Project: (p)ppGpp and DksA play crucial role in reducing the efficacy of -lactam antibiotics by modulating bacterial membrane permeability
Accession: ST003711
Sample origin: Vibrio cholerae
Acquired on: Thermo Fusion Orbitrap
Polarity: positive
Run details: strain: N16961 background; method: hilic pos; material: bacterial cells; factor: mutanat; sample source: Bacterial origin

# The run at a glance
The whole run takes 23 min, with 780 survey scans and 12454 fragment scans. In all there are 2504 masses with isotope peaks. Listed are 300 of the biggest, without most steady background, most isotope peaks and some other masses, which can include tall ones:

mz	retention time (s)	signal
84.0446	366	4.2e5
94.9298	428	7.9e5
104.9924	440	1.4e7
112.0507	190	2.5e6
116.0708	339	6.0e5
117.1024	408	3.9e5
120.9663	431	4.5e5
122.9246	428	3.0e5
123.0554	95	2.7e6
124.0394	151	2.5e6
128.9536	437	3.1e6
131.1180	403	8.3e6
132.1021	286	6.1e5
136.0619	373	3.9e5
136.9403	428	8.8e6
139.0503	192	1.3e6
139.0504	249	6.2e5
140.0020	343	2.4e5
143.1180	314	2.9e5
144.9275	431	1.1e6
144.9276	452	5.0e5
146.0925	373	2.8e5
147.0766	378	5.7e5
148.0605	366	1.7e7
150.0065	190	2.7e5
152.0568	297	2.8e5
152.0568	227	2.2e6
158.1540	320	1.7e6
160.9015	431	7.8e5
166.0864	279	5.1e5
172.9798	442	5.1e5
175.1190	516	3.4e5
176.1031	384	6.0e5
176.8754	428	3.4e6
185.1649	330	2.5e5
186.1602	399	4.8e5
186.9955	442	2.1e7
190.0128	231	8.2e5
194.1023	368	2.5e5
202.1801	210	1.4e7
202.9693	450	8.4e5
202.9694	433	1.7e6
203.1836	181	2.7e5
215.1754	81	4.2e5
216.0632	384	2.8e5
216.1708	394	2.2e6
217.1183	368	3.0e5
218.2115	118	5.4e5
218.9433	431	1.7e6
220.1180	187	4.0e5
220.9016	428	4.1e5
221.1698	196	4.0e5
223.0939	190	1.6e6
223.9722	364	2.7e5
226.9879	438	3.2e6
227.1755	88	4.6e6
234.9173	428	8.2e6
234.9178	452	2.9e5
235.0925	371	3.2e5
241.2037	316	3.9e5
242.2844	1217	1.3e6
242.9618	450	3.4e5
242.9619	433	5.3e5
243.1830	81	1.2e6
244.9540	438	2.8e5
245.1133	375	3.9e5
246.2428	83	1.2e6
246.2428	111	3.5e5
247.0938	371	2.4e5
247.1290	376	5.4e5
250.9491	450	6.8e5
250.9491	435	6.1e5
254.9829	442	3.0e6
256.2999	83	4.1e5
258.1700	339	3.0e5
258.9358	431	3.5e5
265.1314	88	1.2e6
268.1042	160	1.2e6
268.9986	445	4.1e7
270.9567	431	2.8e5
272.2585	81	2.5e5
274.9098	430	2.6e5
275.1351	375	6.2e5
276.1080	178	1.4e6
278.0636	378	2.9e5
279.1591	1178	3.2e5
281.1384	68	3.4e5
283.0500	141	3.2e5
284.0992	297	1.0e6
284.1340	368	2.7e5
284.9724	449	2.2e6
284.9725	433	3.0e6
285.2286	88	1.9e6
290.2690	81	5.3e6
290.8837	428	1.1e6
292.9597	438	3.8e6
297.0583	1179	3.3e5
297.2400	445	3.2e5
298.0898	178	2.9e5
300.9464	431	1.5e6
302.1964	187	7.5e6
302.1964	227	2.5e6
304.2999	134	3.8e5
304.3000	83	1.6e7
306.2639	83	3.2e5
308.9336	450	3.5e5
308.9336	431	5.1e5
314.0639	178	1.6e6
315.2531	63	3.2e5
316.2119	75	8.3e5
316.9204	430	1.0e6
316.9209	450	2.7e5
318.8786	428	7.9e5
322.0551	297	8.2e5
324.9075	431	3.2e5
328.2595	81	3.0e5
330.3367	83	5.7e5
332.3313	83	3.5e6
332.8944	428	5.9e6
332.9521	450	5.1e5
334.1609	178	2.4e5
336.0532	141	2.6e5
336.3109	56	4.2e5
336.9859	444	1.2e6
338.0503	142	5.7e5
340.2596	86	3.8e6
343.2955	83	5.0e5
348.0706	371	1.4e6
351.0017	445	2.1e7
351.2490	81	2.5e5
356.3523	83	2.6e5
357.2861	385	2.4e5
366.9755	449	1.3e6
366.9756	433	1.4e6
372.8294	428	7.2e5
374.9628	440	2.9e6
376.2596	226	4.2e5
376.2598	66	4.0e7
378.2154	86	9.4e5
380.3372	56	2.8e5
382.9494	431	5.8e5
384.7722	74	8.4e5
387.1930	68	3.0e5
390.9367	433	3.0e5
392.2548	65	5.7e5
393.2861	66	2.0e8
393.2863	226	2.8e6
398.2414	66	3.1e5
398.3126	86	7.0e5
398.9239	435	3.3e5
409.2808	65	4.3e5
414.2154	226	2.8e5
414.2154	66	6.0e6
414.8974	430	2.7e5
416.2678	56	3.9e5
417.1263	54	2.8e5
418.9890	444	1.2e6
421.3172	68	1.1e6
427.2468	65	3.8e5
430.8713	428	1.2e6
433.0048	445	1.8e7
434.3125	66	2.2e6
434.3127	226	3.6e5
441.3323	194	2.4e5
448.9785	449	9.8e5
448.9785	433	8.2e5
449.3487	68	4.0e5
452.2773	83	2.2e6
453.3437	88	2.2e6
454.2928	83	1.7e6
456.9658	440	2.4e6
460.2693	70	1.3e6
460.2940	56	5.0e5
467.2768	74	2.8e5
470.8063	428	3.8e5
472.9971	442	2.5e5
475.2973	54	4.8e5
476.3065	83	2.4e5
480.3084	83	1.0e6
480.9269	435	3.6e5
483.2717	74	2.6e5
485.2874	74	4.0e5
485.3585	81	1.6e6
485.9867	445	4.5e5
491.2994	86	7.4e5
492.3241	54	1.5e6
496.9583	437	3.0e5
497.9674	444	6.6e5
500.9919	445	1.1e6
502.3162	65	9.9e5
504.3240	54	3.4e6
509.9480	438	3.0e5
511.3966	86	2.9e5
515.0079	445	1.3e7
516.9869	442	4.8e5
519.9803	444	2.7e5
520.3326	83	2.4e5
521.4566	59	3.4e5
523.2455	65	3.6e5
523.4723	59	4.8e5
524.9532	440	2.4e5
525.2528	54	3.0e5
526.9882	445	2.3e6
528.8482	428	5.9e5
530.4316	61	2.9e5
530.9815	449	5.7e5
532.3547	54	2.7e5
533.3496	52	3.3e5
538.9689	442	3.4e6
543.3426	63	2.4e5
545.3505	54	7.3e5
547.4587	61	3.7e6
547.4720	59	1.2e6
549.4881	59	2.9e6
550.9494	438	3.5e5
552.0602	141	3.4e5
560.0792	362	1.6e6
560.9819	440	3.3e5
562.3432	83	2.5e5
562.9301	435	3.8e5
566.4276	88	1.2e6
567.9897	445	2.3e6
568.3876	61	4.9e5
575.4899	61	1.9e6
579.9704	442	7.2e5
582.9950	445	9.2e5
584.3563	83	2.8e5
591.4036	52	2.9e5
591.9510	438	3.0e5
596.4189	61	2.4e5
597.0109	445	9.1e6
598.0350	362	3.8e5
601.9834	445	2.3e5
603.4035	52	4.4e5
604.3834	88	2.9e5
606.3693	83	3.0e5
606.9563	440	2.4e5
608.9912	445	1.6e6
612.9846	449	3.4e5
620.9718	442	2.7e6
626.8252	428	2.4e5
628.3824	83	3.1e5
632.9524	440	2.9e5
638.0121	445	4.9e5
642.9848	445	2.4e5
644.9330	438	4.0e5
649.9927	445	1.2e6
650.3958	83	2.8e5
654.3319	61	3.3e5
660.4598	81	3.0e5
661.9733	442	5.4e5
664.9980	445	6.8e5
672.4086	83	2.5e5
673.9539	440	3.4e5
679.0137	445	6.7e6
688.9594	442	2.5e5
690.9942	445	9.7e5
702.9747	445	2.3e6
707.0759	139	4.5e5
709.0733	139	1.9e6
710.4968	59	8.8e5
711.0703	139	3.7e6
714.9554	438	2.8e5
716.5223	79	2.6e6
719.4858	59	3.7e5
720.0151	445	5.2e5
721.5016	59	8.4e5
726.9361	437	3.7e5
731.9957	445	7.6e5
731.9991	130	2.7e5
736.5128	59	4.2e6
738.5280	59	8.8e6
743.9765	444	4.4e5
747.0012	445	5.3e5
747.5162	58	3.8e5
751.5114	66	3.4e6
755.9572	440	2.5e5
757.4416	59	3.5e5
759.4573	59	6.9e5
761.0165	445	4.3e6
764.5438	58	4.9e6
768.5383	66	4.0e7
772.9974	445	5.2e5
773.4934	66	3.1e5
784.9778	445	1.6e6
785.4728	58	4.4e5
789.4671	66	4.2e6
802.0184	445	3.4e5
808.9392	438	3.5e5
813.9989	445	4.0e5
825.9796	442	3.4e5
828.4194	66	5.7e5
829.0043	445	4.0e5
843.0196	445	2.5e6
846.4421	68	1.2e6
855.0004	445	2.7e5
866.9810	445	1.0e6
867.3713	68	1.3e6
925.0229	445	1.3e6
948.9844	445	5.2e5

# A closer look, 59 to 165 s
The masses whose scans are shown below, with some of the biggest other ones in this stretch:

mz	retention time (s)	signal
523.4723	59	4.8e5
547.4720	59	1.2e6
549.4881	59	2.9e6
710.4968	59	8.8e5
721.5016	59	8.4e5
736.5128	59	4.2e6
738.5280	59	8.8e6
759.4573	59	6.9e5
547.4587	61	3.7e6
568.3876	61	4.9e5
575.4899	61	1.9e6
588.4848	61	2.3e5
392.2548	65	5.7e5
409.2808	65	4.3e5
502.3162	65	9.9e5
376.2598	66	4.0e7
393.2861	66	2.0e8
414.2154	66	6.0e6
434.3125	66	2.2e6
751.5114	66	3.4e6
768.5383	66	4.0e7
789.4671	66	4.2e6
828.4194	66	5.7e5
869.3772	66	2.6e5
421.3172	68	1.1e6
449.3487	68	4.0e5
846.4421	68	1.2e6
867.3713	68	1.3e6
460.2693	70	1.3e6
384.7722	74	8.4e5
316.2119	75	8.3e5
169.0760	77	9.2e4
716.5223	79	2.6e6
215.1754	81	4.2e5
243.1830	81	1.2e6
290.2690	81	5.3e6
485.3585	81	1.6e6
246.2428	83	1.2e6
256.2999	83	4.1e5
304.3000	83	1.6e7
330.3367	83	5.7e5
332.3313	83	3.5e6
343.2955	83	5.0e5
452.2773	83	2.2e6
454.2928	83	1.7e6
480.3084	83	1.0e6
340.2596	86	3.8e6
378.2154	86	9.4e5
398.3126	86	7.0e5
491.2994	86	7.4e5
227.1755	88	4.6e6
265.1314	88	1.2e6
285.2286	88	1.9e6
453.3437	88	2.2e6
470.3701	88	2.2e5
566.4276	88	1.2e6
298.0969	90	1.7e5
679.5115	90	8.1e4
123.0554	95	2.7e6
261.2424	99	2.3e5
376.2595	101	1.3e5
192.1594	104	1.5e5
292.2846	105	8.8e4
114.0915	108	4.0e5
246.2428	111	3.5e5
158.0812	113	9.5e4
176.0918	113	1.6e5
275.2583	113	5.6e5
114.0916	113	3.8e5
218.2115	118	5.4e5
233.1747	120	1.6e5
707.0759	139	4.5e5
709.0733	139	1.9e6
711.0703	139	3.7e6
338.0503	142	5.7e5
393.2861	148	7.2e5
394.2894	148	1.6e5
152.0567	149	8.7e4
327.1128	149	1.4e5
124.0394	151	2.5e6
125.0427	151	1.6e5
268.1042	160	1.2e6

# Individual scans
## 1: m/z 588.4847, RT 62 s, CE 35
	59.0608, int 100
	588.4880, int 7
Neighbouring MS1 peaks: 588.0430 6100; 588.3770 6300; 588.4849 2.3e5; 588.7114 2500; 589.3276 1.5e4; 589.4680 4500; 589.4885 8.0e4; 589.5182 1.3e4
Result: Tentative composition C34H62N5O3+. This ion alone may not settle the call. Confidence 0.77.

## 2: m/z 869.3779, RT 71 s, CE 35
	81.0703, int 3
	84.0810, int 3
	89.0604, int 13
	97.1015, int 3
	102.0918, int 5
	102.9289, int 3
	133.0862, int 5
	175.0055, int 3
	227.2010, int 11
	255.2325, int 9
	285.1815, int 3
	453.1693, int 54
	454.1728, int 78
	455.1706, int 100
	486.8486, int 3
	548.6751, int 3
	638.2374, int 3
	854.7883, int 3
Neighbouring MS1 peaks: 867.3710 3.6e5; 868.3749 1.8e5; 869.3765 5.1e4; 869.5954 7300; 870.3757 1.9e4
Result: No confident match or formula.

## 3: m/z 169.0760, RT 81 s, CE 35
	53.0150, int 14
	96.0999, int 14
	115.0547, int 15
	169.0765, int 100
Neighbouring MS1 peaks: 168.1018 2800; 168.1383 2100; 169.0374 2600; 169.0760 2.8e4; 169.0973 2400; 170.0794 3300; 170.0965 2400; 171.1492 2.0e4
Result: Ion C11H9N2+, likely [M+H]+ of C11H8N2; structure open.

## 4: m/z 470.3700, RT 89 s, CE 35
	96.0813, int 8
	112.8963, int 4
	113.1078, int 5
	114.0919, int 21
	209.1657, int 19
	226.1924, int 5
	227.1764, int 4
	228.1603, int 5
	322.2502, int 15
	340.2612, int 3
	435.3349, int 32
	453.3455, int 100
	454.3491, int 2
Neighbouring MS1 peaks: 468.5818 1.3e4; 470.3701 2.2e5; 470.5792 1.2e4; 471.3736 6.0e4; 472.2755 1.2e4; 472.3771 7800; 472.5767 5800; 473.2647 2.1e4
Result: Neutral losses: NH3 to 453.3455, H2O + NH3 to 435.3349. [M+NH4]+ of C24H44N4O4; best candidate, uncertain: O=C1CCCCCNC(=O)CCCCCNC(=O)CCCCCNC(=O)CCCCCN1. Confidence 0.63. Likely class: Lactams.
Possible structures for C24H44N4O4 [M+NH4]+ (probability): O=C1CCCCCNC(=O)CCCCCNC(=O)CCCCCNC(=O)CCCCCN1, p=63% | none of these, p=37%

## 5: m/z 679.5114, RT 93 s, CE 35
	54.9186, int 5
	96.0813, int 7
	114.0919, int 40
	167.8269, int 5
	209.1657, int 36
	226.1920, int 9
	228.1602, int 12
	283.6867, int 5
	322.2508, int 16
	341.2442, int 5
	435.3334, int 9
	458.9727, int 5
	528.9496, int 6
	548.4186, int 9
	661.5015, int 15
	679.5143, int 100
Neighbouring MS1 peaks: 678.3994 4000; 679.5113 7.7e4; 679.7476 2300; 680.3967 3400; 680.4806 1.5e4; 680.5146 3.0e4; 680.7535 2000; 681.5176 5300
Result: Neutral losses: H2O to 661.5015. Peaks explained: 209.1657 C12H21N2O+, 114.0919 C6H12NO+. Tentative composition C36H67N6O6+. Confidence 0.71.

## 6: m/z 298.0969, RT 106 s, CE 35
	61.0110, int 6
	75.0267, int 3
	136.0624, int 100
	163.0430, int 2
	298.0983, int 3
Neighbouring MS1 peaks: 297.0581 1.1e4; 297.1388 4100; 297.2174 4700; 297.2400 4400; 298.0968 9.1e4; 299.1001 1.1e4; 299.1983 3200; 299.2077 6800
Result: Peaks explained: 136.0624 C5H6N5+, 61.0110 C2H5S+. [M+H]+ of C11H15N5O3S: 5'-methylthioadenosine, CSCC1OC(n2cnc3c(N)ncnc32)C(O)C1O. Confidence 0.96. Likely class: 5'-deoxyribonucleosides.
Possible structures for C11H15N5O3S [M+H]+ (probability): 5'-methylthioadenosine, CSCC1OC(n2cnc3c(N)ncnc32)C(O)C1O, p=96% | none of these, p=4%

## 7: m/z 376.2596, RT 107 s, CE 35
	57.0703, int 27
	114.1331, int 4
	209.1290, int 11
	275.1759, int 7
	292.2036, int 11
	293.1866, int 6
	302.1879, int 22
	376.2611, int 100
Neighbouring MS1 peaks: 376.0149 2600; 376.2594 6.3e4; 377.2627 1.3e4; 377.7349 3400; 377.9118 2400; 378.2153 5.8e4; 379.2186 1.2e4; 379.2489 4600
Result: Ion formula C21H34N3O3+; adduct and structure open. Confidence 0.97. Likely class: Benzene and substituted derivatives.

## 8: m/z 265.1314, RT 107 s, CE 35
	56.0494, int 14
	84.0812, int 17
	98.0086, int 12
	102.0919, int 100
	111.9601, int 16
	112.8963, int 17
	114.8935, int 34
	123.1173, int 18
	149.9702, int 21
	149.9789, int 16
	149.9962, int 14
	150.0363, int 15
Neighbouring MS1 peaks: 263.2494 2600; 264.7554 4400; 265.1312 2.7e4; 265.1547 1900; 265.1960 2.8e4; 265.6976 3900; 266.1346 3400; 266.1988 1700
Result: Ion formula C12H22KN2O2+; adduct and structure open. This ion alone may not settle the call. Confidence 0.90.

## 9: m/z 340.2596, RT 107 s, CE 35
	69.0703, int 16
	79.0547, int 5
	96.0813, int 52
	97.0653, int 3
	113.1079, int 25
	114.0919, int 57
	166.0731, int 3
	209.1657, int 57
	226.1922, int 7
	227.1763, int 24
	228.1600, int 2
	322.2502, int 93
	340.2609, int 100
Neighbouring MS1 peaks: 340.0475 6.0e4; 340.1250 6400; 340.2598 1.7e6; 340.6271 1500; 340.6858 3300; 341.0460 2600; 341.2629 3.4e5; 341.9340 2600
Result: Ion formula C18H34N3O3+; adduct and structure open. Confidence 0.99. Likely class: Lactams.

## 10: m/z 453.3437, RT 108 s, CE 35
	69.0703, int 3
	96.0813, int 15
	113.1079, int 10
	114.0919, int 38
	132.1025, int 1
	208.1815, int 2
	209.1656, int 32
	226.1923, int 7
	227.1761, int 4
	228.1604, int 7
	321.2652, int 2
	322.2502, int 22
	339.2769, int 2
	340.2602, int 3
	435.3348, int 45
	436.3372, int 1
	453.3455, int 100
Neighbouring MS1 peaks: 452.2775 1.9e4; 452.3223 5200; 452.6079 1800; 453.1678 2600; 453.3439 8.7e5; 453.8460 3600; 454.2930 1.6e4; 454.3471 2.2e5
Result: This mass peaks at the same time as that of scan 4, and together they fit one molecule, C24H44N4O4, as [M+NH4]+ there and [M+H]+ here. The ion is then C24H45N4O4+.

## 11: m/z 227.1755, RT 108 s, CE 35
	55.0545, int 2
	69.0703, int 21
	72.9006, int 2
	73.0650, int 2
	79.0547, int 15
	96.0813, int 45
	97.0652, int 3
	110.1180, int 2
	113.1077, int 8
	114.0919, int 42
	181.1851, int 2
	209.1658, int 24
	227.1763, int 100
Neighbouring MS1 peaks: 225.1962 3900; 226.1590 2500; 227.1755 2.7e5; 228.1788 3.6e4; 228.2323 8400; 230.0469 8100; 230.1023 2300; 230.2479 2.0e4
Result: Elutes with scan 8, and together they fit one molecule, C12H22N2O2, as [M+K]+ there and [M+H]+ here. So this ion is probably C12H23N2O2+.

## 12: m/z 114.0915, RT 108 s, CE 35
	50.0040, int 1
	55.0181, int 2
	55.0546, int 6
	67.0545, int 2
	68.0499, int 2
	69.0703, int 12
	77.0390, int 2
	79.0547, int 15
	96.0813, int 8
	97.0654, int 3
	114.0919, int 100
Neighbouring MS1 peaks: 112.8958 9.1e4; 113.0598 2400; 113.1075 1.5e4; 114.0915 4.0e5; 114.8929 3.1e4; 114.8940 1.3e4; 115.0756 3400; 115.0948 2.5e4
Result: Ion formula C6H12NO+; adduct and structure open. Confidence 1.00.

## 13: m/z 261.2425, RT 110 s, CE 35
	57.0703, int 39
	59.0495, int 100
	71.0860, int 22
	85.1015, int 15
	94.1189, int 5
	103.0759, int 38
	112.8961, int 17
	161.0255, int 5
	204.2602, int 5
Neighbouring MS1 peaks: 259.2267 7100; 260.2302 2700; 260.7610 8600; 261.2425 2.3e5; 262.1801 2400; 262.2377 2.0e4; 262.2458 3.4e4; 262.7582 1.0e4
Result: Ion C15H33O3+, likely [M+H]+ of C15H32O3; structure open. Confidence 0.97. Likely class: Organooxygen compounds.
Possible structures for C15H32O3 [M+H]+ (probability): 1-[2-(2-methoxyethoxy)ethoxy]decane, CCCCCCCCCCOCCOCCOC, p=45% | none of these, p=55%

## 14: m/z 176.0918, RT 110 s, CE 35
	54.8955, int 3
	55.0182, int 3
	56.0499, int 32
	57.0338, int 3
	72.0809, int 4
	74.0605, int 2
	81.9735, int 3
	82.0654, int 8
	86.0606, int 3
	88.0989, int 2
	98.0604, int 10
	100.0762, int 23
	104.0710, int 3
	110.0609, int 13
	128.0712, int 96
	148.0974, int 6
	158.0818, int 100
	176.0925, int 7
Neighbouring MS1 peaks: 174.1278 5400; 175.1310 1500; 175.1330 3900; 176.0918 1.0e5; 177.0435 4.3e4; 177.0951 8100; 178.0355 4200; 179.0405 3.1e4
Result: Ion C7H14NO4+, likely [M+H]+ of C7H13NO4; structure open. Confidence 0.93.

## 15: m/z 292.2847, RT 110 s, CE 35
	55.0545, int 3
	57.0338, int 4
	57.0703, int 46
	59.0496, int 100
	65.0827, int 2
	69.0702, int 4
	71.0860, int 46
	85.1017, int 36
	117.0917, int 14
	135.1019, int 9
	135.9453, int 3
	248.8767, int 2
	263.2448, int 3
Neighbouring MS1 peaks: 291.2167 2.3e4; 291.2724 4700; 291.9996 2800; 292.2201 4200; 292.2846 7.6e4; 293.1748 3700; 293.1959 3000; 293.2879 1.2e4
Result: Fragments: 71.0860 C5H11+, 59.0496 C3H7O+, 57.0703 C4H9+. Ion C16H38NO3+, likely [M+NH4]+ of C16H34O3; structure open. Confidence 0.95.

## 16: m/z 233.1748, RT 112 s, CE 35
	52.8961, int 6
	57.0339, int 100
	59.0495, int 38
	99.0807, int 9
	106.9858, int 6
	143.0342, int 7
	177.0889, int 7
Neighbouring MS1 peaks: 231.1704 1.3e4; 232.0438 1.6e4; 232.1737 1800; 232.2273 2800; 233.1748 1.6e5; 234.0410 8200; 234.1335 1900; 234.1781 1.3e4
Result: Ion formula C12H25O4+; adduct and structure open. Confidence 0.99.
Possible structures (probability): C=CCOCC(C)OCC(C)OCC(C)O as [M+H]+, p=15% | Tetrapropylene glycol, CC(O)COC(C)COC(C)COC(C)CO as [M+H-H2O]+, p=5% | none of these, p=80%

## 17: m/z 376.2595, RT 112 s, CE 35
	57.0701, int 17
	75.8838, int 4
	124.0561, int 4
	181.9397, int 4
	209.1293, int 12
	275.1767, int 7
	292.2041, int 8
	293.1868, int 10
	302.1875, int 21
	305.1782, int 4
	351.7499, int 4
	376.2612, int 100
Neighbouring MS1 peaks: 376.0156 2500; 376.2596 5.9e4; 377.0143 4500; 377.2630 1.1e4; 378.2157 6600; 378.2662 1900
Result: Ion formula C21H34N3O3+; adduct and structure open. Confidence 0.97. Likely class: Benzene and substituted derivatives.

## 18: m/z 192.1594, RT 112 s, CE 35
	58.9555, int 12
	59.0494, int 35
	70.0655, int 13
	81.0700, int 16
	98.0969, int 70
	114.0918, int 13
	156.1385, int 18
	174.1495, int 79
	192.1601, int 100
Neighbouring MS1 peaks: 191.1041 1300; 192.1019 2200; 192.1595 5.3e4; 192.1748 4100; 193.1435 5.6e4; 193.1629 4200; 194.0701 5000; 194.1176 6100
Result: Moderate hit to Triisopropanolamine, CC(O)CN(CC(C)O)CC(C)O; C9H21NO3 as [M+H]+. The formula is firmer than the structure.

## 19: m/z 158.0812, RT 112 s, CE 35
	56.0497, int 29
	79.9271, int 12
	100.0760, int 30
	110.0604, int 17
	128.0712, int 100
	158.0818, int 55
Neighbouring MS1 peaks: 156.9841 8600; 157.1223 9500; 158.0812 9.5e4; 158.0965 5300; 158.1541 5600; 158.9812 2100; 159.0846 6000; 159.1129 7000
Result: Comes out with scan 14, and together they fit one molecule, C7H13NO4, as [M+H]+ there and [M+H-H2O]+ here. So this ion is probably C7H12NO3+.

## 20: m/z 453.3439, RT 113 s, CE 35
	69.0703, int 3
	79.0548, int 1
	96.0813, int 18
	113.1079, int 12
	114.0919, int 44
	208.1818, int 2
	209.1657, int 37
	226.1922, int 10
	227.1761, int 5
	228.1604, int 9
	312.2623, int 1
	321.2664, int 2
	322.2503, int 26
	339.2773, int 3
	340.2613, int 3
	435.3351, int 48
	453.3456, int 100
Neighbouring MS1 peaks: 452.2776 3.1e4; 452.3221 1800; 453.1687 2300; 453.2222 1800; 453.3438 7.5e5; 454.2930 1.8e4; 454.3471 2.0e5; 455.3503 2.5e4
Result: This mass peaks at the same time as that of scan 4, and the two masses fit one molecule, C24H44N4O4, as [M+NH4]+ there and [M+H]+ here. That would make the ion C24H45N4O4+.

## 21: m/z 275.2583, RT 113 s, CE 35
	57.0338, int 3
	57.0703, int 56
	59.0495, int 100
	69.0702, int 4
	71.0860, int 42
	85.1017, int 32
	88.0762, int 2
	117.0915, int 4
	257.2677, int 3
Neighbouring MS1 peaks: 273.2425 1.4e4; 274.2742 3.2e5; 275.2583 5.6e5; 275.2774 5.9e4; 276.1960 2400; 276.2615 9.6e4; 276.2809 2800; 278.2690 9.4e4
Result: Fragment formulas: 85.1017 C6H13+, 71.0860 C5H11+, 59.0495 C3H7O+, 57.0703 C4H9+. Ion C16H35O3+, likely [M+H]+ of C16H34O3; structure open. Confidence 0.98.
Possible structures for C16H34O3 [M+H]+ (probability): 1-(1-decoxypropan-2-yloxy)propan-2-ol, CCCCCCCCCCOCC(C)OCC(C)O, p=11% | CC(C)CCCC(C)CCOCC(C)OCC(C)O (in silico), p=8% | none of these, p=81%

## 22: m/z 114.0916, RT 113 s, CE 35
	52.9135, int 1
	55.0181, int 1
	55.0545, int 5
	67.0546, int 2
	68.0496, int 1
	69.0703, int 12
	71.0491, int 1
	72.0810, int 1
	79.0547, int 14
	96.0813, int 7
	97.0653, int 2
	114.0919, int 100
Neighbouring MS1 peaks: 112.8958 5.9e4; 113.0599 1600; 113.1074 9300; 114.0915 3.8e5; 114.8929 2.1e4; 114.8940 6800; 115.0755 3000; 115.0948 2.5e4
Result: Assigned ions: 96.0813 C6H10N+, 79.0547 C6H7+, 69.0703 C5H9+, 55.0545 C4H7+. Ion formula C6H12NO+; adduct and structure open. Confidence 1.00.

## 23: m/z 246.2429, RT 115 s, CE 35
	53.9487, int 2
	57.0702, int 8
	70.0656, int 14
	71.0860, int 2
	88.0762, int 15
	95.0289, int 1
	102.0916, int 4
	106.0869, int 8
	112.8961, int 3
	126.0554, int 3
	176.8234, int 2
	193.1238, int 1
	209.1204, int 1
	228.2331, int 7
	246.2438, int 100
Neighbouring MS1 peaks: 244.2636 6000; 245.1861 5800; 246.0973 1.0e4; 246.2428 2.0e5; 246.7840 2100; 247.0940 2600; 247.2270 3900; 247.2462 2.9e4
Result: Assigned ions: 228.2331 C14H30NO+, 71.0860 C5H11+, 57.0702 C4H9+. Ion formula C14H32NO2+; adduct and structure open. Confidence 1.00.

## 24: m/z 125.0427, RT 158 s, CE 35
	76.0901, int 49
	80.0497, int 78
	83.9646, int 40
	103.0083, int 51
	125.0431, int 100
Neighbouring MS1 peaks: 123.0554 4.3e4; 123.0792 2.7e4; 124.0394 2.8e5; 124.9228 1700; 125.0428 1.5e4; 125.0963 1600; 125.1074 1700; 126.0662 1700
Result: Ion formula C6H6NO2+; adduct and structure open. The selected precursor is its M+1 isotope peak.

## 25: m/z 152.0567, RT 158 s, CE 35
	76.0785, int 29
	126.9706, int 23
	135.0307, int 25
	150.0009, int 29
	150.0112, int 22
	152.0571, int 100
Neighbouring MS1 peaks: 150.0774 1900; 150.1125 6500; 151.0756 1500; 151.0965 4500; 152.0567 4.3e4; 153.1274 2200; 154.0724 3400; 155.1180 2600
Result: Neutral losses: NH3 to 135.0307. Tentative composition C5H6N5O+.

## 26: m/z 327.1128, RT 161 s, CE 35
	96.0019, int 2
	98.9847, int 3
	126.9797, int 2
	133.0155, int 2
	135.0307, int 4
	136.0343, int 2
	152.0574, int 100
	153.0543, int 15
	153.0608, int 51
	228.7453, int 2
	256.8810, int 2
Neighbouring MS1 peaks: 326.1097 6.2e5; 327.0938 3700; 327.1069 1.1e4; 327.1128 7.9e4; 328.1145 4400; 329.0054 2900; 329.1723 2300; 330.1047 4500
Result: Tentative composition C12H16N5O6+. The selected precursor is its M+1 isotope peak. Confidence 0.70.

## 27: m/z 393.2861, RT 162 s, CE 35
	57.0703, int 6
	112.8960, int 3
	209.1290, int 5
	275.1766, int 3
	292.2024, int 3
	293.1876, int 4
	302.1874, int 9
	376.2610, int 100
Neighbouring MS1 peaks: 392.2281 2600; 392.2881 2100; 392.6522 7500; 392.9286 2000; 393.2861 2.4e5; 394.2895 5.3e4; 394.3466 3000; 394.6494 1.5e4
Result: Neutral losses: NH3 to 376.2610. Fragments: 376.2610 C21H34N3O3+, 57.0703 C4H9+. [M+NH4]+ of C21H33N3O3; best candidate, uncertain: CC(C)(C)C(=O)Nc1cc(NC(=O)C(C)(C)C)cc(NC(=O)C(C)(C)C)c1. Confidence 0.66. Likely class: Benzene and substituted derivatives.
Possible structures for C21H33N3O3 [M+NH4]+ (probability): CC(C)(C)C(=O)Nc1cc(NC(=O)C(C)(C)C)cc(NC(=O)C(C)(C)C)c1, p=66% | N-[3,5-bis(2-methylbutanoylamino)phenyl]-2-methylbutanamide, CCC(C)C(=O)Nc1cc(NC(=O)C(C)CC)cc(NC(=O)C(C)CC)c1, p=5% | none of these, p=29%

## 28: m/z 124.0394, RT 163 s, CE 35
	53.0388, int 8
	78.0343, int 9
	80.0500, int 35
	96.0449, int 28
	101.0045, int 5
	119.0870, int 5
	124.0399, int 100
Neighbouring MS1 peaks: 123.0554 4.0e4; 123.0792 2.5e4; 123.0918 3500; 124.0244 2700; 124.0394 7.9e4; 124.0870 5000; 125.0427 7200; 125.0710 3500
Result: Neutral losses: CO to 96.0449, CO2 to 80.0500, CH2O2 to 78.0343. Likely nicotinic acid, O=C(O)c1cccnc1 or a close isomer (C6H5NO2, [M+H]+). Confidence 0.73. Likely class: Pyridines and derivatives.
Possible structures for C6H5NO2 [M+H]+ (probability): nicotinic acid, O=C(O)c1cccnc1, p=47% | Isonicotinic acid, O=C(O)c1ccncc1, p=7% | 1,4-dihydrofuro[3,4-b]pyrrol-6-one, O=C1OCc2cc[nH]c21, p=3% | none of these, p=43%

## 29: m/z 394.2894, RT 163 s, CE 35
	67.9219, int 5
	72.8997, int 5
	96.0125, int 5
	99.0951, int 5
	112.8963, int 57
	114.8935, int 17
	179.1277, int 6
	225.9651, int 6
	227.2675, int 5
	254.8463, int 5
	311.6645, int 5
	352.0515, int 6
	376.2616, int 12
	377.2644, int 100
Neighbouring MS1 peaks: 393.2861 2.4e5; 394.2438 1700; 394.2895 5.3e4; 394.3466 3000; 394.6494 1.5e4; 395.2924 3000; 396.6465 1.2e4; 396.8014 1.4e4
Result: Neutral losses: NH3 to 377.2644. Tentative composition C21H37N4O3+. The selected precursor is its M+1 isotope peak.

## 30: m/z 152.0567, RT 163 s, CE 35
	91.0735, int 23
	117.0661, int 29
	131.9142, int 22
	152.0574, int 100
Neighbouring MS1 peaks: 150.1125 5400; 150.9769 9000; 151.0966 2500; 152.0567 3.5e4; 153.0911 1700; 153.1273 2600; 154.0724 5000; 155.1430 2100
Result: Tentative composition C5H6N5O+. A better scan would help confirm this.

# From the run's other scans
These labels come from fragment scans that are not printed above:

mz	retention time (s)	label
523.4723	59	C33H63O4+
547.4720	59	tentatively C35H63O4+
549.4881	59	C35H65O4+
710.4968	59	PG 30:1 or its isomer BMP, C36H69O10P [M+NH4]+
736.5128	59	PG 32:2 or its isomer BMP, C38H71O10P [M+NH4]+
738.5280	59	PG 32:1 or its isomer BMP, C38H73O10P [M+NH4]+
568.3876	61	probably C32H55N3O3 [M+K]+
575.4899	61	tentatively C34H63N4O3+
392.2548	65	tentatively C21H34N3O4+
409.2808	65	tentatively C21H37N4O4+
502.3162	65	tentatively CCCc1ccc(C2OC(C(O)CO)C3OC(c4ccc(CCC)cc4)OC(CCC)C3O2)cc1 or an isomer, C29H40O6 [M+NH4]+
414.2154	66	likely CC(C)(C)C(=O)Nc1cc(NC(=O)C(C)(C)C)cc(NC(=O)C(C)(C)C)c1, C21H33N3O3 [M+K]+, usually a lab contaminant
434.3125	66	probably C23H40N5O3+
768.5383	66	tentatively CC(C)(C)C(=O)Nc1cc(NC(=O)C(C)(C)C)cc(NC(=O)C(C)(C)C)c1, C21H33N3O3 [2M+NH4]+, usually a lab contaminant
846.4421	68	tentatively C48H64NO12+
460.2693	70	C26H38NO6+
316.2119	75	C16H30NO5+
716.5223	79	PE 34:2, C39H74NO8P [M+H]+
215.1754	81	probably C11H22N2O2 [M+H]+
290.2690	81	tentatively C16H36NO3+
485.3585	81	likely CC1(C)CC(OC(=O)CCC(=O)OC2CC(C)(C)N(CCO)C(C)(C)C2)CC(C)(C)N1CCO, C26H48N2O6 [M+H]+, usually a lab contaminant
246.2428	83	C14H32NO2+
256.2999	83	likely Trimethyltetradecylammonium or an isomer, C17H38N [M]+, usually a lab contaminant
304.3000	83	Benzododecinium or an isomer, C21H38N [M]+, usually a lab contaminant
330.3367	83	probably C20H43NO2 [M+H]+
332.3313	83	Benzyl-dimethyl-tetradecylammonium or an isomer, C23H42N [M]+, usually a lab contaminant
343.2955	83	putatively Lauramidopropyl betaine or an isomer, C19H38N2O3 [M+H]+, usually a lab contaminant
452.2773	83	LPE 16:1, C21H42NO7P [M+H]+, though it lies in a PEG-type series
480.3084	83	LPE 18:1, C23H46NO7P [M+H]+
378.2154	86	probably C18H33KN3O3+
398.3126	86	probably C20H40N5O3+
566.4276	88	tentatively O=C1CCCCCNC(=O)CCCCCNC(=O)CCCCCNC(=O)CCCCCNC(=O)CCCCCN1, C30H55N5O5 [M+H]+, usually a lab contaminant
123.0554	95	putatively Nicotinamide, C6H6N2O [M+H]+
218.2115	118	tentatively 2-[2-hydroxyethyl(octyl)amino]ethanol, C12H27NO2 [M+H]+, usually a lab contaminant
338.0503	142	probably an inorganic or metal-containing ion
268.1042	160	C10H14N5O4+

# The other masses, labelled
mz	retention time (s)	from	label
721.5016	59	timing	probably [M+H]+ of the molecule that gives 738.5280 (PG 32:1 or its isomer BMP)
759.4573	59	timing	probably [M+K]+ of the molecule that gives 738.5280 (PG 32:1 or its isomer BMP)
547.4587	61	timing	probably [M+NH4]+ of the molecule that gives 568.3876 (C32H55N3O3)
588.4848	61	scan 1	tentatively C34H62N5O3+
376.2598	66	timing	probably [M+H]+ of the molecule that gives 414.2154 (C21H33N3O3), usually a lab contaminant
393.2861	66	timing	probably [M+NH4]+ of the molecule that gives 414.2154 (C21H33N3O3), usually a lab contaminant
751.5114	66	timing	probably [2M+H]+ of the molecule that gives 414.2154 (C21H33N3O3), usually a lab contaminant
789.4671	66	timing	probably [2M+K]+ of the molecule that gives 414.2154 (C21H33N3O3), usually a lab contaminant
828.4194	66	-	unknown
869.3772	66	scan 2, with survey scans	probably an isotope peak of 867.3713
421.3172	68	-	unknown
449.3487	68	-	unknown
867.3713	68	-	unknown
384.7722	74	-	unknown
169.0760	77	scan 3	probably C11H8N2 [M+H]+
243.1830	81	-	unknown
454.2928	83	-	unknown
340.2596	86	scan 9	C18H34N3O3+
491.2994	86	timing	probably [M+K]+ of the molecule that gives 470.3701 (tentatively O=C1CCCCCNC(=O)CCCCCNC(=O)CCCCCNC(=O)CCCCCN1), usually a lab contaminant
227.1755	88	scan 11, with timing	probably [M+H]+ of the molecule that gives 265.1314 (C12H22N2O2)
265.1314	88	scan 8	probably C12H22KN2O2+, which with 227.1755 fits [M+K]+ of C12H22N2O2
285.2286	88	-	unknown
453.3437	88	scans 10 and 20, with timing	probably [M+H]+ of the molecule that gives 470.3701 (tentatively O=C1CCCCCNC(=O)CCCCCNC(=O)CCCCCNC(=O)CCCCCN1), usually a lab contaminant
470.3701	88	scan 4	tentatively O=C1CCCCCNC(=O)CCCCCNC(=O)CCCCCNC(=O)CCCCCN1, C24H44N4O4 [M+NH4]+, usually a lab contaminant
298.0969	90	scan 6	5'-methylthioadenosine, C11H15N5O3S [M+H]+
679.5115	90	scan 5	tentatively C36H67N6O6+
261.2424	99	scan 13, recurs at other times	probably C15H32O3 [M+H]+ (perhaps background, or a peak's tail)
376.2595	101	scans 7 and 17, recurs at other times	C21H34N3O3+ (perhaps background, or a peak's tail)
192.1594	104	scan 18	tentatively Triisopropanolamine or an isomer, C9H21NO3 [M+H]+, usually a lab contaminant
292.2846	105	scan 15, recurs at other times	probably C16H34O3 [M+NH4]+ (perhaps background, or a peak's tail)
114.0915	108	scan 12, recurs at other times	C6H12NO+ (perhaps background, or a peak's tail)
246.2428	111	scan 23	C14H32NO2+
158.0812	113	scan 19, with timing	probably [M+H-H2O]+ of the molecule that gives 176.0918 (C7H13NO4)
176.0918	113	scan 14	probably C7H13NO4 [M+H]+
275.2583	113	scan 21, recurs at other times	probably C16H34O3 [M+H]+ (perhaps background, or a peak's tail)
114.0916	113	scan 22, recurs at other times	C6H12NO+ (perhaps background, or a peak's tail)
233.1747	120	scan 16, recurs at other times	C12H25O4+ (perhaps background, or a peak's tail)
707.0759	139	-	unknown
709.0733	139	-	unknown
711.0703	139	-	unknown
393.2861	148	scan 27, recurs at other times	tentatively CC(C)(C)C(=O)Nc1cc(NC(=O)C(C)(C)C)cc(NC(=O)C(C)(C)C)c1, C21H33N3O3 [M+NH4]+, usually a lab contaminant (perhaps background, or a peak's tail)
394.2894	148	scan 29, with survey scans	probably an isotope peak of 393.2861
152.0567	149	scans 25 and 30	tentatively C5H6N5O+
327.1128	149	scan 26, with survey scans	probably an isotope peak of 326.1097
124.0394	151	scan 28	likely nicotinic acid or an isomer, C6H5NO2 [M+H]+
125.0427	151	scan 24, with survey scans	probably an isotope peak of 124.0394

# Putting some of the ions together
- At 59 s, 3 masses probably come from one molecule, PG 32:1 or its isomer BMP (C38H73O10P): 738.5280 [M+NH4]+, 721.5016 [M+H]+ and 759.4573 [M+K]+.
- At 61 s, 2 masses probably come from one molecule, C32H55N3O3: 568.3876 [M+K]+ and 547.4587 [M+NH4]+.
- At 66 s, 5 masses probably come from one molecule, likely CC(C)(C)C(=O)Nc1cc(NC(=O)C(C)(C)C)cc(NC(=O)C(C)(C)C)c1 (C21H33N3O3), usually a lab contaminant: 414.2154 [M+K]+, 376.2598 [M+H]+, 393.2861 [M+NH4]+, 751.5114 [2M+H]+ and 789.4671 [2M+K]+.
- At 88 s, 3 masses probably come from one molecule, tentatively O=C1CCCCCNC(=O)CCCCCNC(=O)CCCCCNC(=O)CCCCCN1 (C24H44N4O4), usually a lab contaminant: 470.3701 [M+NH4]+, 453.3437 [M+H]+ and 491.2994 [M+K]+.
- At 88 s, 2 masses probably come from one molecule, C12H22N2O2: 265.1314 [M+K]+ and 227.1755 [M+H]+.
- At 113 s, 2 masses probably come from one molecule, C7H13NO4: 176.0918 [M+H]+ and 158.0812 [M+H-H2O]+.